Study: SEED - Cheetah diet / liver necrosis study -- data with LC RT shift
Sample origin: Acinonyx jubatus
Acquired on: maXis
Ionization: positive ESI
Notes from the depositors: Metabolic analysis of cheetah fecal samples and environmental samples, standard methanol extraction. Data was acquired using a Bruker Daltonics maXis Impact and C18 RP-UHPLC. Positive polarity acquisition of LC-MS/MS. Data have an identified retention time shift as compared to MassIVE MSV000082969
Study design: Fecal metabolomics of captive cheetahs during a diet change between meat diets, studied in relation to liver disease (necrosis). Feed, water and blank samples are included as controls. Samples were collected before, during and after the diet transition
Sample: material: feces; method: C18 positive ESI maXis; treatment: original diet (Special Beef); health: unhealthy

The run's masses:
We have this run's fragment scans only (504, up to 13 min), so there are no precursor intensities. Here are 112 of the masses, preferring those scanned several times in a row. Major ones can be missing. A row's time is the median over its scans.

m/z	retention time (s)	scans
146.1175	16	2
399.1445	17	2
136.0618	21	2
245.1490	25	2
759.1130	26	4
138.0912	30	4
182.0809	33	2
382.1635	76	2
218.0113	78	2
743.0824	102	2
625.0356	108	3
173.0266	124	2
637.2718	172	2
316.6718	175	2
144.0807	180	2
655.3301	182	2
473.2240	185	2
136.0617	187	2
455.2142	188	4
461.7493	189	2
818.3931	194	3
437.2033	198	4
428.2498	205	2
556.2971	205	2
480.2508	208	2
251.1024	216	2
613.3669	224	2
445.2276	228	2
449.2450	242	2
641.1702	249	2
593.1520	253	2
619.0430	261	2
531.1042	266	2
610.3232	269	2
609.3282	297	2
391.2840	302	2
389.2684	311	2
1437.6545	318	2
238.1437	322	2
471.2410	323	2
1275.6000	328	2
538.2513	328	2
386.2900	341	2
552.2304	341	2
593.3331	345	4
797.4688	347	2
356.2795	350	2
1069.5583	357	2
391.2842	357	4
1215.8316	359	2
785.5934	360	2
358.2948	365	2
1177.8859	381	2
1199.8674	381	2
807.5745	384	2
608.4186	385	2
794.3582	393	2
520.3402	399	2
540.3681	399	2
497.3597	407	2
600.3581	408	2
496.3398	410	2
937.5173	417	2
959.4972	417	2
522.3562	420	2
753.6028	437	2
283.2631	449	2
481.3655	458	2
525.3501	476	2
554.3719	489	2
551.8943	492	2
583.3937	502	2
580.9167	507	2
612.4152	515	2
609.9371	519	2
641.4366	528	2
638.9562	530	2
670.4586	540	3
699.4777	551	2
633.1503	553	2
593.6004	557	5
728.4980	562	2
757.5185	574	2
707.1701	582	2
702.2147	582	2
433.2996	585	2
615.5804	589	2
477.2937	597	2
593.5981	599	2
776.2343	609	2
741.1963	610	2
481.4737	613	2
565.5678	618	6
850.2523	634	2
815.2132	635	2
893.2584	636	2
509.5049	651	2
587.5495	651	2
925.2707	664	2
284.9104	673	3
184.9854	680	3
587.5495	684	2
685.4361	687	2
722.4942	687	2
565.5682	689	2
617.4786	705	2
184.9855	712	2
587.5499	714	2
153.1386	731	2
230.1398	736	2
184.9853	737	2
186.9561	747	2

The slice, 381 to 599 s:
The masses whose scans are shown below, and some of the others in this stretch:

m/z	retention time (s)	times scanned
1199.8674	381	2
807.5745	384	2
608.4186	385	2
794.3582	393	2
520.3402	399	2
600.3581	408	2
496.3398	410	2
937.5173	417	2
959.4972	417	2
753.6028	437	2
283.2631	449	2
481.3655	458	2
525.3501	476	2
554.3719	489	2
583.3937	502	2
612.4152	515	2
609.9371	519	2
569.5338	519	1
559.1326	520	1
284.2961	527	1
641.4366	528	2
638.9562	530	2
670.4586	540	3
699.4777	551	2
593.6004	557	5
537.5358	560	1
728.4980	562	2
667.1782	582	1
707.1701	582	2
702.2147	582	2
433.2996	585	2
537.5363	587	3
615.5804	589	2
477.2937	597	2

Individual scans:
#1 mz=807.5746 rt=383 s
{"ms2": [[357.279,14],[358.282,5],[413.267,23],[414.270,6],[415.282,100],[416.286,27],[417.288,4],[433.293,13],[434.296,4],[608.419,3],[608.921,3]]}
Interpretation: The ion is C48H80NaO8+. Confidence 1.00. Likely class: Steroids and steroid derivatives.
Annotated peaks: m/z 357.279 C24H37O2+ | m/z 413.267 C24H38NaO4+ | m/z 415.282 C24H40NaO4+ | m/z 433.293 C24H42NaO5+

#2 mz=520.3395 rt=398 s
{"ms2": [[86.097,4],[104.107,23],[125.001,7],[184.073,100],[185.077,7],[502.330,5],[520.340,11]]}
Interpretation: Level 3: LPC 18:2 | C26H50NO7P | [M+H]+. The chain is known only by its carbons and double bonds.
Annotated peaks: m/z 86.097 C5H12N+ | m/z 104.107 C5H14NO+ | m/z 125.001 C2H6O4P+ | m/z 184.073 C5H15NO4P+ | m/z 502.330 C26H49NO6P+ loss of H2O | m/z 520.340 C26H51NO7P+ precursor

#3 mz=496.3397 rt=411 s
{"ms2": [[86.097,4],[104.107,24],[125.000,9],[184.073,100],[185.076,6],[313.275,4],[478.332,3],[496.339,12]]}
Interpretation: Lipid: LPC 16:0 (C24H50NO7P, [M+H]+).
Annotated peaks: m/z 104.107 C5H14NO+ | m/z 125.000 C2H6O4P+ | m/z 184.073 C5H15NO4P+ | m/z 313.275 C19H37O3+ loss of C5H14NO4P | m/z 496.339 C24H51NO7P+ precursor

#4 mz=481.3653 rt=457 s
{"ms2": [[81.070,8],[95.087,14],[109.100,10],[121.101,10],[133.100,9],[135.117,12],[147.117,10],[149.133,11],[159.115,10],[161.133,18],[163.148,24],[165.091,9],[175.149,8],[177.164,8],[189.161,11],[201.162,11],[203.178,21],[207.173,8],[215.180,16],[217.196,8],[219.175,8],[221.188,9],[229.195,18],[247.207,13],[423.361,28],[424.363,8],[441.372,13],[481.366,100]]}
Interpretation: Likely formula C30H50O3 ([M+Na]+, ion C30H50NaO3+). Confidence 0.85.
Annotated peaks: m/z 81.070 C6H9+ | m/z 121.101 C9H13+ | m/z 135.117 C10H15+ | m/z 147.117 C11H15+ | m/z 149.133 C11H17+ | m/z 161.133 C12H17+ | m/z 163.148 C12H19+ | m/z 165.091 C10H13O2+ | m/z 175.149 C13H19+ | m/z 177.164 C13H21+ | m/z 203.178 C15H23+ | m/z 215.180 C16H23+ | m/z 217.196 C16H25+ | m/z 219.175 C15H23O+ | m/z 221.188 C13H26NaO+ | m/z 229.195 C17H25+ | m/z 481.366 C30H50NaO3+ precursor

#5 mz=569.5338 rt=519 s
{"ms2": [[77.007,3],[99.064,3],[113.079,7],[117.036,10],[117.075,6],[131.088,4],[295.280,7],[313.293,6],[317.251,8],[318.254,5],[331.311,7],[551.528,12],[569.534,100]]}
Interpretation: Reads as inorganic or metal-containing ion. This scan alone may not settle the call. Confidence 0.77.

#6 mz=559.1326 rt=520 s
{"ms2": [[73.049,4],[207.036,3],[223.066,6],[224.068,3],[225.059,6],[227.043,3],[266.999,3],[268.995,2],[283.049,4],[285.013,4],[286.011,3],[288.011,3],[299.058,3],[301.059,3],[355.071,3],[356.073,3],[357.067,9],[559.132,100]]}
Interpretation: Reads as siloxane background ion. This scan alone may not settle the call. Confidence 0.93.

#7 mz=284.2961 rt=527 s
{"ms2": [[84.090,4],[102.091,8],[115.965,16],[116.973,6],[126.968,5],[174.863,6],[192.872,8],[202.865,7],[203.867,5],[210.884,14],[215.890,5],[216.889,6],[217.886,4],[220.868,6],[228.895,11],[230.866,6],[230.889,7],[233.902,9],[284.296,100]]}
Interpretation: Reads as inorganic or metal-containing ion. Confidence 0.80.

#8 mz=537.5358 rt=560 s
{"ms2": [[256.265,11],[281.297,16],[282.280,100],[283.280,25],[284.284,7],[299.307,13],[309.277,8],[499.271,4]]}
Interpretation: [M+H]+ of C34H68N2O2; a weak lead is N-[2-(hexadecanoylamino)ethyl]hexadecanamide, CCCCCCCCCCCCCCCC(=O)NCCNC(=O)CCCCCCCCCCCCCCC or something close to it. Confidence 0.66. Likely class: Fatty Acyls. This scan alone may not settle the call.
Annotated peaks: m/z 282.280 C18H36NO+ | m/z 299.307 C18H39N2O+

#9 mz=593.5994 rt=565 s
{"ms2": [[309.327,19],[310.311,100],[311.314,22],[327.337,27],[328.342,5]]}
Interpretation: Likely CCCCCCCCCCCCCCCCCC(=O)NCCNC(=O)CCCCCCCCCCCCCCCCC or a close isomer (C38H76N2O2, [M+H]+). Confidence 0.75. Likely class: Fatty Acyls.
Annotated peaks: m/z 309.327 C20H41N2+ | m/z 310.311 C20H40NO+ | m/z 327.337 C20H43N2O+

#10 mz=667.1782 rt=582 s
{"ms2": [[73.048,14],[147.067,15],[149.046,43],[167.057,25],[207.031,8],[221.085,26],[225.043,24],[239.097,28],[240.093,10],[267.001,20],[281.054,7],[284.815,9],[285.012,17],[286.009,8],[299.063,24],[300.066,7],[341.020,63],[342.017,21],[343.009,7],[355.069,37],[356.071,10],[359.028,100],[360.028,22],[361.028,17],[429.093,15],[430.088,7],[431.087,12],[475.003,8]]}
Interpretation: Reads as siloxane background ion. Confidence 0.95.

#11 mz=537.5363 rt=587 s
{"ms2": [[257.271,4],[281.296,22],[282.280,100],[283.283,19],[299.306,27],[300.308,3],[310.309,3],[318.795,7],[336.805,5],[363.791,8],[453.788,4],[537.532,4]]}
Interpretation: [M+H]+ of C34H68N2O2; a weak lead is N-[2-(hexadecanoylamino)ethyl]hexadecanamide, CCCCCCCCCCCCCCCC(=O)NCCNC(=O)CCCCCCCCCCCCCCC or something close to it. Confidence 0.65. Likely class: Fatty Acyls.
Annotated peaks: m/z 281.296 C18H37N2+ | m/z 282.280 C18H36NO+ | m/z 299.306 C18H39N2O+ | m/z 537.532 C34H69N2O2+ precursor

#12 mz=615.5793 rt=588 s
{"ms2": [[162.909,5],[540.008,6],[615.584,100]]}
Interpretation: The ion is C38H76N2NaO2+. Another ion of the same compound would help confirm this.

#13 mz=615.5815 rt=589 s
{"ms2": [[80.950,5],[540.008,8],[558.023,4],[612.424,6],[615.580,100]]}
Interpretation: The ion is C38H76N2NaO2+. Another ion of the same compound would help confirm this.

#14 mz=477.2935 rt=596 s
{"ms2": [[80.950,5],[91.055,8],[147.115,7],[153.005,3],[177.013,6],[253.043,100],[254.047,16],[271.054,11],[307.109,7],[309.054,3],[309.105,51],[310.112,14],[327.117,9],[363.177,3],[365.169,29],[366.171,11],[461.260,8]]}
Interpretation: Fragments with one fitting formula: 91.055 C7H7+. Formula candidates: C30H41N2OS+, score 0.12. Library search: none.

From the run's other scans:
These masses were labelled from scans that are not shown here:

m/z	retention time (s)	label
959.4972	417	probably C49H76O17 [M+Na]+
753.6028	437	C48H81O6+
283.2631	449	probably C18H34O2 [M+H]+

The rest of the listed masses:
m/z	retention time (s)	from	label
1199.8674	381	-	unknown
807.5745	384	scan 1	C48H80NaO8+
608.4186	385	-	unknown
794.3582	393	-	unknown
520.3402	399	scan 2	LPC 18:2, C26H50NO7P [M+H]+
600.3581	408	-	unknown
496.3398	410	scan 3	LPC 16:0, C24H50NO7P [M+H]+
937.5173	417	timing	probably [M+H]+ of the molecule that gives 959.4972 (C49H76O17)
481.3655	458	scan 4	probably C30H50O3 [M+Na]+
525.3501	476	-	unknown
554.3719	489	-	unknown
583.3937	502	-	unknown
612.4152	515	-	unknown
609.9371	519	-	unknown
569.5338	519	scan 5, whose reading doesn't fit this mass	unknown
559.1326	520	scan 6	probably a siloxane background ion
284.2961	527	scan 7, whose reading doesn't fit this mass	unknown
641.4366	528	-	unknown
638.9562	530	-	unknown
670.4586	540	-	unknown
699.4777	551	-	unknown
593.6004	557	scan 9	likely CCCCCCCCCCCCCCCCCC(=O)NCCNC(=O)CCCCCCCCCCCCCCCCC or an isomer, C38H76N2O2 [M+H]+, usually a lab contaminant
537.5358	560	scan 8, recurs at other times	tentatively N-[2-(hexadecanoylamino)ethyl]hexadecanamide or an isomer, C34H68N2O2 [M+H]+, usually a lab contaminant (perhaps background, or a peak's tail)
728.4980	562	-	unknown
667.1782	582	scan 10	probably a siloxane background ion
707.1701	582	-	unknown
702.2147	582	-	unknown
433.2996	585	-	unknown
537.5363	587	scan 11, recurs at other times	tentatively N-[2-(hexadecanoylamino)ethyl]hexadecanamide or an isomer, C34H68N2O2 [M+H]+, usually a lab contaminant (perhaps background, or a peak's tail)
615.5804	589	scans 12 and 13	probably C38H76N2NaO2+
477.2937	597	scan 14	unknown

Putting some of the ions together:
- At 417 s, 2 masses probably come from one molecule, C49H76O17: 959.4972 [M+Na]+ and 937.5173 [M+H]+.